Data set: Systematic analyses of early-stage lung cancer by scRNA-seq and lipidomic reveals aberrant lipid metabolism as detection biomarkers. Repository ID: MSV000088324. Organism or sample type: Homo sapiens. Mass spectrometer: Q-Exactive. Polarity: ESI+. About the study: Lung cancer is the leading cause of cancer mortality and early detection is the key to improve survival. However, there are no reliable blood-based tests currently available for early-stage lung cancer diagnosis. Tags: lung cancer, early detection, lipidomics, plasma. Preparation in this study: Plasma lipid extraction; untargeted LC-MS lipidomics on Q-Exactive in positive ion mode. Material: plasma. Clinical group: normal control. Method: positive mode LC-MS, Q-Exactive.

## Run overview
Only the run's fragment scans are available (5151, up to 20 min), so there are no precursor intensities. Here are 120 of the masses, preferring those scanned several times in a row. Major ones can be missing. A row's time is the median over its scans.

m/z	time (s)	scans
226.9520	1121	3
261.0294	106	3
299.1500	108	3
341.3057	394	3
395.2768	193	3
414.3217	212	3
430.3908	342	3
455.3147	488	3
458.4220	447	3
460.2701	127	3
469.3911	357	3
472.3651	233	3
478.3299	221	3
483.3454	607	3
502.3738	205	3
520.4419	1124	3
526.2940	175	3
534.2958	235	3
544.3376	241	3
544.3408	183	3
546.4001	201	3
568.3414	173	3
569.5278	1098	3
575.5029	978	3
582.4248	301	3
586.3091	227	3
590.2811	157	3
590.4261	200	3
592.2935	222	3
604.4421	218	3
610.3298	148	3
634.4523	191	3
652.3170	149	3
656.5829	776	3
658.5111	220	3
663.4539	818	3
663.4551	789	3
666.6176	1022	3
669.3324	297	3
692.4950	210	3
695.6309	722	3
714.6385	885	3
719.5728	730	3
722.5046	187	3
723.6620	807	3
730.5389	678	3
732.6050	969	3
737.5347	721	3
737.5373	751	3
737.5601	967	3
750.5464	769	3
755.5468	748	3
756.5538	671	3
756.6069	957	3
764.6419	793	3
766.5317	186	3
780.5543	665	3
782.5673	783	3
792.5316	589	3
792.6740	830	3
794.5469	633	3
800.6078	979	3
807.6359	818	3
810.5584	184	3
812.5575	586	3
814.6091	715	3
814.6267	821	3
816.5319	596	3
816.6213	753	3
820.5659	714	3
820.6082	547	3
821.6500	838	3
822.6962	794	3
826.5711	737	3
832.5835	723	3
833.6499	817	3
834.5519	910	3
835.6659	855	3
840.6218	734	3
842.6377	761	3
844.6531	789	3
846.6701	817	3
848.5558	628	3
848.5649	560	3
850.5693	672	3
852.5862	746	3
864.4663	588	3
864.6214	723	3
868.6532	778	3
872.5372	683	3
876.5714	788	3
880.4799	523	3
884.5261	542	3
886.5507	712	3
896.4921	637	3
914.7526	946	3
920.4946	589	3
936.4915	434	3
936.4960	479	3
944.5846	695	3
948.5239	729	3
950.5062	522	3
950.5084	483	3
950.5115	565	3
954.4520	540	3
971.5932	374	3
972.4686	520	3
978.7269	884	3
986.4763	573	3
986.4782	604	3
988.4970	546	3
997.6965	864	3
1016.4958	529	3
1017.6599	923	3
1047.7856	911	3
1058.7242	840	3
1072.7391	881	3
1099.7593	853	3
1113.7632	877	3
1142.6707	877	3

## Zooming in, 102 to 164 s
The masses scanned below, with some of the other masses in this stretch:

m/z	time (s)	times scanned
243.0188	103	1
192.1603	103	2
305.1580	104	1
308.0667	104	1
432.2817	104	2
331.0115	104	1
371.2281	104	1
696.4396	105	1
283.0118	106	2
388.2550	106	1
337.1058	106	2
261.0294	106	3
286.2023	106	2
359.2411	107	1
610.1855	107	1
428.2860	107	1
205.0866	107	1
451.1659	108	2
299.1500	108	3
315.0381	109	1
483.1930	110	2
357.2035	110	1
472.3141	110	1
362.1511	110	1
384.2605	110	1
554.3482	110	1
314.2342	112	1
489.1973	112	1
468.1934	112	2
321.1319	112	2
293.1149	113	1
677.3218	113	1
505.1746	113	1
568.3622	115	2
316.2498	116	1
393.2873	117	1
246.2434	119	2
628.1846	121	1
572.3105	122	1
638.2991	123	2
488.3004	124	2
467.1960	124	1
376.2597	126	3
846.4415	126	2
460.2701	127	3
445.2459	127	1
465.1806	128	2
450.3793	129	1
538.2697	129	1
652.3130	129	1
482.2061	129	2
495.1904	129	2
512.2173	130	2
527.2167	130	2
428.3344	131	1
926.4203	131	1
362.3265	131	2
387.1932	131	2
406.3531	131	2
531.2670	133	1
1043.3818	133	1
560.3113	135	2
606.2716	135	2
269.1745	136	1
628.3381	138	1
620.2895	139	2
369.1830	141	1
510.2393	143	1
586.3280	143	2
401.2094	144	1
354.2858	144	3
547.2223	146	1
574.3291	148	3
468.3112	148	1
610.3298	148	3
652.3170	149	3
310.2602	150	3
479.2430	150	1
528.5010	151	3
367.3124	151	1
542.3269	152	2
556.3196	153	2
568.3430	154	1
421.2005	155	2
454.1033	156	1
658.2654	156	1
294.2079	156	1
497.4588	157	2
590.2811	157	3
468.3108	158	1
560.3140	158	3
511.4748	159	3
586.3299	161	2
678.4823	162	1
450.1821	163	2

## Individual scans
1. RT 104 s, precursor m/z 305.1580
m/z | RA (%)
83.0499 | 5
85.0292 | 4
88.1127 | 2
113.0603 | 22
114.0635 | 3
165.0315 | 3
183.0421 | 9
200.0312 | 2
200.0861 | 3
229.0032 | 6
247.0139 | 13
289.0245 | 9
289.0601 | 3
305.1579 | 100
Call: The ion is C12H26NaO7+. This ion alone may not settle the call.

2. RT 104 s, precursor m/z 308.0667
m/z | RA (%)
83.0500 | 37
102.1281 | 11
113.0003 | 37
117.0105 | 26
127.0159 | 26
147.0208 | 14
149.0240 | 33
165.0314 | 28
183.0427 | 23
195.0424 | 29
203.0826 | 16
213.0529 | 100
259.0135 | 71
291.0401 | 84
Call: Precursor loses NH3 to 291.0401. Small ions: 102.1281 C6H16N+. Tentative formulas, best first: C9H15N3O7P+ 0.22.

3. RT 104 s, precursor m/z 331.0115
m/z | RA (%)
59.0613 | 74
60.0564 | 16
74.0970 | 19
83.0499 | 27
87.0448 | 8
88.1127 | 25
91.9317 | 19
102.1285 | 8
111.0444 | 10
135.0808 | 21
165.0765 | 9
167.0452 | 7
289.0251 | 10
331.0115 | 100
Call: Best ion formula, uncertain: C7H18KO8P2+. This ion alone may not settle the call. Much of the strong signal is not assigned to this ion.

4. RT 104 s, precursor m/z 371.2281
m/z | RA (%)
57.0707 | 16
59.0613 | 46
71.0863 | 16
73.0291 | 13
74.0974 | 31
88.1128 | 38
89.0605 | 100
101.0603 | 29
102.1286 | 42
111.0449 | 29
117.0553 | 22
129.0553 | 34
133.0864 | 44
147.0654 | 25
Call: Likely Octaethylene glycol, OCCOCCOCCOCCOCCOCCOCCOCCO (C16H34O9, [M+H]+). A better scan would help confirm this. Estimated probability 0.71.
Candidates for C16H34O9 [M+H]+, with the chance of each:
  Octaethylene glycol, OCCOCCOCCOCCOCCOCCOCCOCCO: 71%
  none of these: 29%
Assigned peaks:
  57.0707 C4H9+
  71.0863 C5H11+
  73.0291 C3H5O2+
  89.0605 C4H9O2+ (*CCOCCO)
  101.0603 C5H9O2+
  111.0449 C6H7O2+
  117.0553 C5H9O3+
  129.0553 C6H9O3+
  133.0864 C6H13O3+ (*CCOCCOCCO)
  147.0654 C6H11O4+

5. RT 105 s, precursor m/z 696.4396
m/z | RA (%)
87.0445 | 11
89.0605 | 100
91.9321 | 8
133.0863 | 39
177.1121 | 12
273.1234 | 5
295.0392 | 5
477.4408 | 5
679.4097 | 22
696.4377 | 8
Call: Likely HO-PEG15-OH, OCCOCCOCCOCCOCCOCCOCCOCCOCCOCCOCCOCCOCCOCCOCCO (C30H62O16, [M+NH4]+). Estimated probability 0.87.
Candidates for C30H62O16 [M+NH4]+, with the chance of each:
  HO-PEG15-OH, OCCOCCOCCOCCOCCOCCOCCOCCOCCOCCOCCOCCOCCOCCOCCO: 87%
  none of these: 13%
Assigned peaks:
  87.0445 C4H7O2+
  89.0605 C4H9O2+ (*CCOCCO)
  133.0863 C6H13O3+ (*CCOCCOCCO)
  177.1121 C8H17O4+ (*CCOCCOCCOCCO)
  696.4377 C30H66NO16+ precursor

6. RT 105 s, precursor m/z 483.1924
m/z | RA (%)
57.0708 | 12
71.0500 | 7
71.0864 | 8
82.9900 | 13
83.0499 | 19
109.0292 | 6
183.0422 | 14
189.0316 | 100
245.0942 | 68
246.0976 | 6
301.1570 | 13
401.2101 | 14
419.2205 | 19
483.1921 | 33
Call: Likely metal adduct ion. Estimated probability 0.58.

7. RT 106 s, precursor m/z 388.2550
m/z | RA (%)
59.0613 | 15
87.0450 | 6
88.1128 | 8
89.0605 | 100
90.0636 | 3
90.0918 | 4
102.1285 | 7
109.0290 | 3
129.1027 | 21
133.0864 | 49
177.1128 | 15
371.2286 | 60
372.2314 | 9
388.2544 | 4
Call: Comes out with scan 4, and together they fit one molecule, C16H34O9, as [M+H]+ there and [M+NH4]+ here. Likely Octaethylene glycol, OCCOCCOCCOCCOCCOCCOCCOCCO (C16H34O9, [M+NH4]+). Estimated probability 0.89. Likely class: Organooxygen compounds.
Candidates for C16H34O9 [M+NH4]+, with the chance of each:
  Octaethylene glycol, OCCOCCOCCOCCOCCOCCOCCOCCO: 89%
  none of these: 11%
Assigned peaks:
  87.0450 C4H7O2+
  89.0605 C4H9O2+ (*CCOCCO)
  133.0864 C6H13O3+ (*CCOCCOCCO)
  177.1128 C8H17O4+ (*CCOCCOCCOCCO)
  371.2286 C16H35O9+ (NH3 lost)
  388.2544 C16H38NO9+ precursor

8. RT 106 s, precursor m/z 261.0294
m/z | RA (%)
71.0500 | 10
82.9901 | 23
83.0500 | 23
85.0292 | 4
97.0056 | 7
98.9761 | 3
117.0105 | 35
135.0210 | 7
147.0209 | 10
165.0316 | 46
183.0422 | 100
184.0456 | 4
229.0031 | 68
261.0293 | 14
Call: Probably not a sample metabolite as such: calcium adduct ion, CaC8H13O7+. Estimated probability 0.67.

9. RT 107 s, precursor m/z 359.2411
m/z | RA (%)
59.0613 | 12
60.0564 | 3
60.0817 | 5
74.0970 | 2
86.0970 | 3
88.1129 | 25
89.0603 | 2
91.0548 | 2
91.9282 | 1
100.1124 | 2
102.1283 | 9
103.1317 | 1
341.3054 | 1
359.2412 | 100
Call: Small ions: 102.1283 C6H16N+, 100.1124 C6H14N+, 91.0548 C7H7+, 89.0603 C4H9O2+, 88.1129 C5H14N+, 86.0970 C5H12N+, 74.0970 C4H12N+, 60.0817 C3H10N+, 59.0613 C2H7N2+. Tentative formulas, best first: C15H31N6O4+ 0.08.

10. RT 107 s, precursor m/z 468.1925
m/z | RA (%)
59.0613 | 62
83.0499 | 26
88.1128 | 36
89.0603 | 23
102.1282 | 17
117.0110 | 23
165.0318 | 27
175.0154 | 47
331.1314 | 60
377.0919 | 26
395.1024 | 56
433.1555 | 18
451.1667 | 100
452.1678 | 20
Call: Precursor loses NH3 to 451.1667, H2O + NH3 to 433.1555. Small ions: 102.1282 C6H16N+, 89.0603 C4H9O2+, 88.1128 C5H14N+, 59.0613 C2H7N2+. Commonly read as 89.0603 (polyethylene glycol unit), though other structures fit. Tentative formulas, best first: C21H31N3O7P+ 0.09.

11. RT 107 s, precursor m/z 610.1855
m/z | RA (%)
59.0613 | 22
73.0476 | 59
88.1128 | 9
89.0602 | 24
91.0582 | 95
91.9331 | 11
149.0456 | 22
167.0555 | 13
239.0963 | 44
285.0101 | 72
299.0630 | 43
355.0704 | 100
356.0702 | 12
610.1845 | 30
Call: Likely siloxane background ion. Estimated probability 0.95.

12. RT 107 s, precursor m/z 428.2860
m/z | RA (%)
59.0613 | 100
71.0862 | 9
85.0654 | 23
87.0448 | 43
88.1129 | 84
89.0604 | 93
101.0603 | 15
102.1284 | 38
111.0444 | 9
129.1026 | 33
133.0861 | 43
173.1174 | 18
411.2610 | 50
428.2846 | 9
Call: Best ion formula, uncertain: C19H42NO9+. Estimated probability 0.86.
Assigned peaks:
  71.0862 C5H11+
  85.0654 C5H9O+
  87.0448 C4H7O2+
  89.0604 C4H9O2+
  101.0603 C5H9O2+
  111.0444 C6H7O2+
  133.0861 C6H13O3+
  173.1174 C9H17O3+
  411.2610 C19H39O9+ (NH3 lost)
  428.2846 C19H42NO9+ precursor

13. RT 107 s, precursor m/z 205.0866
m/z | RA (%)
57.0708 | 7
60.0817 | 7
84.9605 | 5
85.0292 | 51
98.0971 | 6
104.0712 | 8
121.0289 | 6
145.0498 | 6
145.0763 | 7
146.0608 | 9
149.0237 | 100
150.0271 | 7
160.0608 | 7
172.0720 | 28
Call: Best ion formula, uncertain: C12H13O3+. Estimated probability 0.89.
Candidates for C12H14O4 [M+H-H2O]+, with the chance of each:
  Monobutyl phthalate, CCCCOC(=O)c1ccccc1C(=O)O: 10%
  Diethyl phthalate, CCOC(=O)c1ccccc1C(=O)OCC: 8%
  none of these: 82%
Assigned peaks:
  57.0708 C4H9+ (C8H4O3 lost)
  85.0292 C4H5O2+ (C8H8O lost)
  121.0289 C7H5O2+ (C5H8O lost)
  149.0237 C8H5O3+ (C4H8 lost)

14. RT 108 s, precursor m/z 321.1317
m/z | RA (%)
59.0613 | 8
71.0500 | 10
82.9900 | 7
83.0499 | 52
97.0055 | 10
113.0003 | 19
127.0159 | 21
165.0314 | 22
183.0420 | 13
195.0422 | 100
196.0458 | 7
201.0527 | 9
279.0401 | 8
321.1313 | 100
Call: Small ions: 59.0613 C2H7N2+.

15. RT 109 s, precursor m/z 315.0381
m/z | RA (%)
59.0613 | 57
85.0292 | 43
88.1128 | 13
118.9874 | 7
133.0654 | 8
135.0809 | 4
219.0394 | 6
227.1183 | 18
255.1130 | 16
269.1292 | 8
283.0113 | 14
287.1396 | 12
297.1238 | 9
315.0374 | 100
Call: Best ion formula, uncertain: C7H18NaO8P2+. A better scan would help confirm this.

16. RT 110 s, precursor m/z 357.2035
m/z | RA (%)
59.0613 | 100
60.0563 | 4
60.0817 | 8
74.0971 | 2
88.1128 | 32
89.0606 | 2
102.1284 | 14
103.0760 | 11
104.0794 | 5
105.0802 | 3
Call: Best ion formula, uncertain: C22H29O4+. This ion alone may not settle the call. Much of the strong signal is not assigned to this ion.

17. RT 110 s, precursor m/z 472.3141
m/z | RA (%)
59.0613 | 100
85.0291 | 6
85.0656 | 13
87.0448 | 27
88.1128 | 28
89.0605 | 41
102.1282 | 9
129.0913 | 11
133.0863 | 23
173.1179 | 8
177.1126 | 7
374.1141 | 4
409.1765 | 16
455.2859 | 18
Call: Best ion formula, uncertain: C21H46NO10+. Estimated probability 0.79. Likely class: Organooxygen compounds.
Assigned peaks:
  85.0291 C4H5O2+
  85.0656 C5H9O+
  87.0448 C4H7O2+
  89.0605 C4H9O2+
  129.0913 C7H13O2+
  133.0863 C6H13O3+
  173.1179 C9H17O3+
  177.1126 C8H17O4+
  455.2859 C21H43O10+ (NH3 lost)

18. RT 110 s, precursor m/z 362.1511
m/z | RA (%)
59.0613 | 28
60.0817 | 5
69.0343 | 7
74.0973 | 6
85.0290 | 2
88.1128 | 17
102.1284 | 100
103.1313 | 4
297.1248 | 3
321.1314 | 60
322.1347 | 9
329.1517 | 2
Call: Small ions: 102.1284 C6H16N+, 88.1128 C5H14N+, 74.0973 C4H12N+, 60.0817 C3H10N+, 59.0613 C2H7N2+.

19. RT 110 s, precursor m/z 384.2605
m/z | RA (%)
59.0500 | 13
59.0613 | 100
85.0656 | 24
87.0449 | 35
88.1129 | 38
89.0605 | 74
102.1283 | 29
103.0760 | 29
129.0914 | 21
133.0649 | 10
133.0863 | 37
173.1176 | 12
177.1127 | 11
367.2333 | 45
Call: Best ion formula, uncertain: C17H38NO8+. Estimated probability 0.87.
Assigned peaks:
  59.0500 C3H7O+
  85.0656 C5H9O+
  87.0449 C4H7O2+
  89.0605 C4H9O2+
  103.0760 C5H11O2+
  129.0914 C7H13O2+
  133.0649 C9H9O+
  133.0863 C6H13O3+
  173.1176 C9H17O3+
  177.1127 C8H17O4+
  367.2333 C17H35O8+ (NH3 lost)

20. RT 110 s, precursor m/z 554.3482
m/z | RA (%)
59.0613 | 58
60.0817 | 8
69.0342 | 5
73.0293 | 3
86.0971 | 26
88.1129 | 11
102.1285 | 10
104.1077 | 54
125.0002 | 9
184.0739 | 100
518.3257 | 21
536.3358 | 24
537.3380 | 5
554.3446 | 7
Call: Tentatively the lipid PC 18:0;O (C26H52NO9P, [M+H]+). Estimated probability 0.53.
Assigned peaks:
  60.0817 C3H10N+
  69.0342 C4H5O+
  86.0971 C5H12N+
  88.1129 C5H14N+
  102.1285 C6H16N+
  104.1077 C5H14NO+
  125.0002 C2H6O4P+
  184.0739 C5H15NO4P+
  518.3257 C26H49NO7P+ (2 H2O lost)
  536.3358 C26H51NO8P+ (H2O lost)
  554.3446 C26H53NO9P+ precursor

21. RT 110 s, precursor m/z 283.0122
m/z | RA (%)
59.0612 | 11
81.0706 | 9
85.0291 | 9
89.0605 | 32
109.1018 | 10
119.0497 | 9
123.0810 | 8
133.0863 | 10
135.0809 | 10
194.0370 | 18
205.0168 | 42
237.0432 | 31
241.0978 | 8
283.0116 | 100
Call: Small ions: 89.0605 C4H9O2+, 85.0291 C4H5O2+, 81.0706 C6H9+, 59.0612 C2H7N2+. Commonly read as 89.0605 (polyethylene glycol unit), though other structures fit.

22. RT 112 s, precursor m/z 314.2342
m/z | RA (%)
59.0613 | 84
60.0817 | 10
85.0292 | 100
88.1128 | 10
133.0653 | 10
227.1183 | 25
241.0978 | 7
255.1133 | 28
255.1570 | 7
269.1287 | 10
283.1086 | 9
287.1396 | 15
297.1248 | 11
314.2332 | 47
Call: The ion is C17H32NO4+.

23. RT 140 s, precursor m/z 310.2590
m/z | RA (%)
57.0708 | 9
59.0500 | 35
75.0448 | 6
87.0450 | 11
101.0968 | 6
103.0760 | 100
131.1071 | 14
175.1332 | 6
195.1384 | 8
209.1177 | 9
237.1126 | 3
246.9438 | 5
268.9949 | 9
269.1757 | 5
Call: C15H36NO5+; most likely C15H32O5 as [M+NH4]+. No structure assigned. Estimated probability 0.96.
Candidates for C15H32O5 [M+NH4]+, with the chance of each:
  CCCCOCCOCCOCOCCOCCCC (in silico): 19%
  none of these: 81%
Assigned peaks:
  57.0708 C4H9+
  59.0500 C3H7O+
  75.0448 C3H7O2+
  87.0450 C4H7O2+
  101.0968 C6H13O+
  103.0760 C5H11O2+
  131.1071 C7H15O2+

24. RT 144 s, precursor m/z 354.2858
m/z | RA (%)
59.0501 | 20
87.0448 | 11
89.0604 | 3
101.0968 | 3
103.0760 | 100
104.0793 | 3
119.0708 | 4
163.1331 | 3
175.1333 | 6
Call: C17H40NO6+; most likely C17H36O6 as [M+NH4]+. No structure assigned. Estimated probability 0.95. Likely class: Organooxygen compounds.
Candidates for C17H36O6 [M+NH4]+, with the chance of each:
  CCCCOCCOCCOCOCCOCCOCCCC: 42%
  none of these: 58%
Assigned peaks:
  59.0501 C3H7O+
  87.0448 C4H7O2+
  103.0760 C5H11O2+
  175.1333 C9H19O3+

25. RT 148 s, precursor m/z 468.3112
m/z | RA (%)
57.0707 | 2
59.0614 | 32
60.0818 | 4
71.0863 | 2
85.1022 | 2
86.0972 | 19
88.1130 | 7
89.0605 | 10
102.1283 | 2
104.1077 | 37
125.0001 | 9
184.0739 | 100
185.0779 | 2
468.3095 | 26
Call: lysophosphatidylcholine; LPC 14:0; C22H46NO7P; [M+H]+.
Assigned peaks:
  60.0818 C3H10N+
  86.0972 C5H12N+
  88.1130 C5H14N+
  89.0605 C4H9O2+
  104.1077 C5H14NO+
  125.0001 C2H6O4P+
  184.0739 C5H15NO4P+
  468.3095 C22H47NO7P+ precursor

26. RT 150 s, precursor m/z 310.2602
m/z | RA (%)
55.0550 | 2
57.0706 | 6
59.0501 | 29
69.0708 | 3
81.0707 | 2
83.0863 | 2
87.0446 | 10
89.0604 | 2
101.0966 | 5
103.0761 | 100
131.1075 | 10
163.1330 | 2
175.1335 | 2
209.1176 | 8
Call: C15H36NO5+; most likely C15H32O5 as [M+NH4]+. No structure assigned. Estimated probability 0.97. Likely class: Organooxygen compounds.
Candidates for C15H32O5 [M+NH4]+, with the chance of each:
  CCCCOCCOCCOCOCCOCCCC (in silico): 19%
  none of these: 81%
Assigned peaks:
  57.0706 C4H9+
  59.0501 C3H7O+
  87.0446 C4H7O2+
  101.0966 C6H13O+
  103.0761 C5H11O2+
  131.1075 C7H15O2+

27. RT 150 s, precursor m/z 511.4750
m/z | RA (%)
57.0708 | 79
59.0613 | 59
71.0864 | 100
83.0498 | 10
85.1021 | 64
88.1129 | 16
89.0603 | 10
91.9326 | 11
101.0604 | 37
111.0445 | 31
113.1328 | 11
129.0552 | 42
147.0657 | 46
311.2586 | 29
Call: The ion is C32H63O4+. Estimated probability 0.99. Likely class: Fatty Acyls.
Assigned peaks:
  57.0708 C4H9+
  71.0864 C5H11+
  83.0498 C5H7O+
  85.1021 C6H13+
  101.0604 C5H9O2+
  111.0445 C6H7O2+
  113.1328 C8H17+
  129.0552 C6H9O3+
  147.0657 C6H11O4+
  311.2586 C19H35O3+

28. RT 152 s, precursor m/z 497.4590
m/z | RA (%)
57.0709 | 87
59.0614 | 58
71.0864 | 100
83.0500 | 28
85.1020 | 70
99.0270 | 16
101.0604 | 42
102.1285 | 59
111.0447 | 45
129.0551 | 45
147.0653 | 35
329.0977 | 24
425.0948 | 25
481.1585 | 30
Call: The ion is C31H61O4+. Estimated probability 0.98.
Assigned peaks:
  57.0709 C4H9+
  71.0864 C5H11+
  83.0500 C5H7O+
  85.1020 C6H13+
  101.0604 C5H9O2+
  111.0447 C6H7O2+
  129.0551 C6H9O3+
  147.0653 C6H11O4+

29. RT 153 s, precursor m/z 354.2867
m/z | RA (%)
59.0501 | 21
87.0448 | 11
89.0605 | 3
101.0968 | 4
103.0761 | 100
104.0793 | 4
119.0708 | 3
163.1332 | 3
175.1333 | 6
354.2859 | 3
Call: C17H40NO6+; most likely C17H36O6 as [M+NH4]+. No structure assigned. Estimated probability 0.95. Likely class: Organooxygen compounds.
Candidates for C17H36O6 [M+NH4]+, with the chance of each:
  CCCCOCCOCCOCOCCOCCOCCCC: 42%
  none of these: 58%
Assigned peaks:
  59.0501 C3H7O+
  87.0448 C4H7O2+
  103.0761 C5H11O2+
  175.1333 C9H19O3+
  354.2859 C17H40NO6+ precursor

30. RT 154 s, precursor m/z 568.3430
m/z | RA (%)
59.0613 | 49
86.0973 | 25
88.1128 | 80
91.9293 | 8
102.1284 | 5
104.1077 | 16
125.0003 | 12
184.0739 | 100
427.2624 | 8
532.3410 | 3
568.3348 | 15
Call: [M+H]+ of LPC 22:6, C30H50NO7P (rule-based lipid annotation).
Assigned peaks:
  86.0973 C5H12N+
  88.1128 C5H14N+
  102.1284 C6H16N+
  104.1077 C5H14NO+
  125.0003 C2H6O4P+
  184.0739 C5H15NO4P+
  427.2624 C23H40O5P+ (C7H11NO2 lost)

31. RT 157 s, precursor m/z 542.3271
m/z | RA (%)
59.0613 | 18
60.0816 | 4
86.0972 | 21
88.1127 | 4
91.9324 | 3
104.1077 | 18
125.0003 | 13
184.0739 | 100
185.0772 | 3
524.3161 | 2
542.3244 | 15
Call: Level 3: LPC 20:5 | C28H48NO7P | [M+H]+.
Assigned peaks:
  86.0972 C5H12N+
  88.1127 C5H14N+
  104.1077 C5H14NO+
  125.0003 C2H6O4P+
  184.0739 C5H15NO4P+
  542.3244 C28H49NO7P+ precursor

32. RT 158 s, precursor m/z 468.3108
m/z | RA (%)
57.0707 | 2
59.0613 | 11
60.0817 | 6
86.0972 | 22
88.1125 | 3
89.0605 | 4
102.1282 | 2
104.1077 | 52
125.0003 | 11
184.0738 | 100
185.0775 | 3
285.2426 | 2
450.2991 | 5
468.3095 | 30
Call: Level 3: LPC 14:0 | C22H46NO7P | [M+H]+. The spectrum gives chain length, not branching or attachment site.
Assigned peaks:
  60.0817 C3H10N+
  86.0972 C5H12N+
  89.0605 C4H9O2+
  104.1077 C5H14NO+
  125.0003 C2H6O4P+
  184.0738 C5H15NO4P+
  450.2991 C22H45NO6P+ (H2O lost)
  468.3095 C22H47NO7P+ precursor

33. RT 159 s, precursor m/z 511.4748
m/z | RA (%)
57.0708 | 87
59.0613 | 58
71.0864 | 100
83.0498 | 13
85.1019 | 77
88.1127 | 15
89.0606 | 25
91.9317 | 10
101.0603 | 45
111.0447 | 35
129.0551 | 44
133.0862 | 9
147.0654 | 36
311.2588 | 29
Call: The ion is C32H63O4+. Estimated probability 0.99. Likely class: Fatty Acyls.
Assigned peaks:
  57.0708 C4H9+
  71.0864 C5H11+
  83.0498 C5H7O+
  85.1019 C6H13+
  101.0603 C5H9O2+
  111.0447 C6H7O2+
  129.0551 C6H9O3+
  147.0654 C6H11O4+
  311.2588 C19H35O3+

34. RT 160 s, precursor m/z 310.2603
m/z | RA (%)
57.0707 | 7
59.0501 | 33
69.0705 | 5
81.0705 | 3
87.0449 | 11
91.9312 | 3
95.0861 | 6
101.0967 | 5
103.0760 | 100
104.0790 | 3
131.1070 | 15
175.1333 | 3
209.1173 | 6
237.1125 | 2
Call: C15H36NO5+; most likely C15H32O5 as [M+NH4]+. No structure assigned. Estimated probability 0.97. Likely class: Organooxygen compounds.
Candidates for C15H32O5 [M+NH4]+, with the chance of each:
  CCCCOCCOCCOCOCCOCCCC (in silico): 19%
  none of these: 81%
Assigned peaks:
  57.0707 C4H9+
  59.0501 C3H7O+
  69.0705 C5H9+
  87.0449 C4H7O2+
  95.0861 C7H11+
  101.0967 C6H13O+
  103.0760 C5H11O2+
  131.1070 C7H15O2+

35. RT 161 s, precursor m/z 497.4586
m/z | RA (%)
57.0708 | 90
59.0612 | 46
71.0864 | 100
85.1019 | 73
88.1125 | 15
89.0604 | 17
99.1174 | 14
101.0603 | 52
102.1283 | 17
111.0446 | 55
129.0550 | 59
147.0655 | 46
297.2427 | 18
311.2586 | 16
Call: The ion is C31H61O4+. Estimated probability 0.99. Likely class: Fatty Acyls.
Assigned peaks:
  57.0708 C4H9+
  71.0864 C5H11+
  85.1019 C6H13+
  99.1174 C7H15+
  101.0603 C5H9O2+
  111.0446 C6H7O2+
  129.0550 C6H9O3+
  147.0655 C6H11O4+
  297.2427 C18H33O3+
  311.2586 C19H35O3+ (C12H26O lost)

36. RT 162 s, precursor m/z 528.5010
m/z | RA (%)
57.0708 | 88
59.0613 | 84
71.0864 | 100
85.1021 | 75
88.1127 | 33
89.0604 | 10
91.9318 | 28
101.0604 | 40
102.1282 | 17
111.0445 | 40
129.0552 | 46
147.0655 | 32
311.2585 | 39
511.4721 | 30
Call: The ion is C32H66NO4+. Estimated probability 0.95. Likely class: Fatty Acyls.
Assigned peaks:
  57.0708 C4H9+
  71.0864 C5H11+
  85.1021 C6H13+
  101.0604 C5H9O2+
  111.0445 C6H7O2+
  129.0552 C6H9O3+
  147.0655 C6H11O4+
  511.4721 C32H63O4+ (NH3 lost)

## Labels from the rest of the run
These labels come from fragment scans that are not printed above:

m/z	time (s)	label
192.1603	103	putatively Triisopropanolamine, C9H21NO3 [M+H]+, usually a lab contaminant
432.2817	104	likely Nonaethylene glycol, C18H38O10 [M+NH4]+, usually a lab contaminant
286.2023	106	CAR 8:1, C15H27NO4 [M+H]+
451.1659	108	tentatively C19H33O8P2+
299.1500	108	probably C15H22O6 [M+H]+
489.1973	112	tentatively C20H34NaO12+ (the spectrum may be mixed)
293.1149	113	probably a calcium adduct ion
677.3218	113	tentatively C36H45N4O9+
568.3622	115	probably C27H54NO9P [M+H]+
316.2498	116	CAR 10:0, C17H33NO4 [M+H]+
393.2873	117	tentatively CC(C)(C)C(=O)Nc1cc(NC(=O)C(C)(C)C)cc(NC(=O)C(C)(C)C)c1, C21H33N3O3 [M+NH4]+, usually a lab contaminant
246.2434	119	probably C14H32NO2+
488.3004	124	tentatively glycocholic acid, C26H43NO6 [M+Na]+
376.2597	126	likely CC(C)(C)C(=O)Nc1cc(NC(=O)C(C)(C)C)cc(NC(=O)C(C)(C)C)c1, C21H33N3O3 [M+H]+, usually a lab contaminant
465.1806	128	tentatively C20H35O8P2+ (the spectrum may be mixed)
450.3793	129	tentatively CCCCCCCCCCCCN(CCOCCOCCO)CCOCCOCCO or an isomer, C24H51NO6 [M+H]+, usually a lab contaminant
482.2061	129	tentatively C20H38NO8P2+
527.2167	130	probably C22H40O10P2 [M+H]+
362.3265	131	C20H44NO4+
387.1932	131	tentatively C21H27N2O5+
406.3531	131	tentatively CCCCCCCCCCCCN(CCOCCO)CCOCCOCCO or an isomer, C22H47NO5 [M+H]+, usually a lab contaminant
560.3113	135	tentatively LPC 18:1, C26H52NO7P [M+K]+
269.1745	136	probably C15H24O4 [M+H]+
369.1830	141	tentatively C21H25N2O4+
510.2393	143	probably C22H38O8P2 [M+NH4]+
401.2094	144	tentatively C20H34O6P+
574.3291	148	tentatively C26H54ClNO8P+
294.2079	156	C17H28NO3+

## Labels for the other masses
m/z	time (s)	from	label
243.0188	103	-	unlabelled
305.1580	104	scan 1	probably C12H26NaO7+
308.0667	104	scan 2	unlabelled
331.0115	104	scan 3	tentatively C7H18KO8P2+ (the spectrum may be mixed)
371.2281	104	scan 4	likely Octaethylene glycol, C16H34O9 [M+H]+, usually a lab contaminant
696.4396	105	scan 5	likely HO-PEG15-OH, C30H62O16 [M+NH4]+, usually a lab contaminant
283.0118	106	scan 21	unlabelled
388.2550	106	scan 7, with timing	probably [M+NH4]+ of the molecule that gives 371.2281 (likely Octaethylene glycol), usually a lab contaminant
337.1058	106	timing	probably [M+K]+ of the molecule that gives 299.1500 (C15H22O6)
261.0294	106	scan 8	probably a calcium adduct ion
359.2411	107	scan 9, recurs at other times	unlabelled (perhaps background, or a peak's tail)
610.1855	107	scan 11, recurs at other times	probably a siloxane background ion (perhaps background, or a peak's tail)
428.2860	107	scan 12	tentatively C19H42NO9+
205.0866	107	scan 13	tentatively C12H13O3+
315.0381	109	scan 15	tentatively C7H18NaO8P2+
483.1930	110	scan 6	probably a metal adduct ion
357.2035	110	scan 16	tentatively C22H29O4+ (the spectrum may be mixed)
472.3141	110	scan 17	tentatively C21H46NO10+
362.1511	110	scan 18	unlabelled
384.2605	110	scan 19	tentatively C17H38NO8+
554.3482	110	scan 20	tentatively PC 18:0;O, C26H52NO9P [M+H]+
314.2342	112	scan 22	probably C17H32NO4+
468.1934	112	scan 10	unlabelled
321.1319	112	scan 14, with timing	probably [M+Na]+ of the molecule that gives 299.1500 (C15H22O6)
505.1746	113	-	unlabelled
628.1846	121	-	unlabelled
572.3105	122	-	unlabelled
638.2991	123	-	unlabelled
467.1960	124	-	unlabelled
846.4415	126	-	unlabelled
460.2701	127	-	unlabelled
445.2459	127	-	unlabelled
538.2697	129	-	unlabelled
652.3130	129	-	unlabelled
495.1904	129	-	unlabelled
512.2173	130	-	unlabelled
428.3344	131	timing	probably [M+Na]+ of the molecule that gives 406.3531 (tentatively CCCCCCCCCCCCN(CCOCCO)CCOCCOCCO or an isomer), usually a lab contaminant
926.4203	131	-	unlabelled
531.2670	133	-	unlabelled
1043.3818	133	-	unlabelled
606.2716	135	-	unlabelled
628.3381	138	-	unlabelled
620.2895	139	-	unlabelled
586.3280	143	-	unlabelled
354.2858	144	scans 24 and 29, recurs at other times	probably C17H36O6 [M+NH4]+ (perhaps background, or a peak's tail)
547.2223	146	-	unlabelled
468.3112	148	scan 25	LPC 14:0, C22H46NO7P [M+H]+
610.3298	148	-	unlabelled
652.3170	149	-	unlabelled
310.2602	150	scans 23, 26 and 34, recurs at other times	probably C15H32O5 [M+NH4]+ (perhaps background, or a peak's tail)
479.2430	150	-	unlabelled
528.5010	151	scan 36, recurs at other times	C32H66NO4+ (perhaps background, or a peak's tail)
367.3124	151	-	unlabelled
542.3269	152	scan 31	LPC 20:5, C28H48NO7P [M+H]+
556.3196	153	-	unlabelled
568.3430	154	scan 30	LPC 22:6, C30H50NO7P [M+H]+
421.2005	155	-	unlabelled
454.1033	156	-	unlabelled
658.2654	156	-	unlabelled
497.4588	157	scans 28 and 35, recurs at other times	C31H61O4+ (perhaps background, or a peak's tail)
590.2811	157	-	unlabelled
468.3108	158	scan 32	LPC 14:0, C22H46NO7P [M+H]+
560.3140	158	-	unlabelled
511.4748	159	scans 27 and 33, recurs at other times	C32H63O4+ (perhaps background, or a peak's tail)
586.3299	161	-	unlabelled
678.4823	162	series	probably a PEG-type polymer or detergent, in a series 44.026 Da apart in neutral mass
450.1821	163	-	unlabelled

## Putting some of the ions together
- At 104 s, 2 masses probably come from one molecule, likely Octaethylene glycol (C16H34O9), usually a lab contaminant: 371.2281 [M+H]+ and 388.2550 [M+NH4]+.
- At 108 s, 3 masses probably come from one molecule, C15H22O6: 299.1500 [M+H]+, 321.1319 [M+Na]+ and 337.1058 [M+K]+.
- At 131 s, 2 masses probably come from one molecule, tentatively CCCCCCCCCCCCN(CCOCCO)CCOCCOCCO or an isomer (C22H47NO5), usually a lab contaminant: 406.3531 [M+H]+ and 428.3344 [M+Na]+.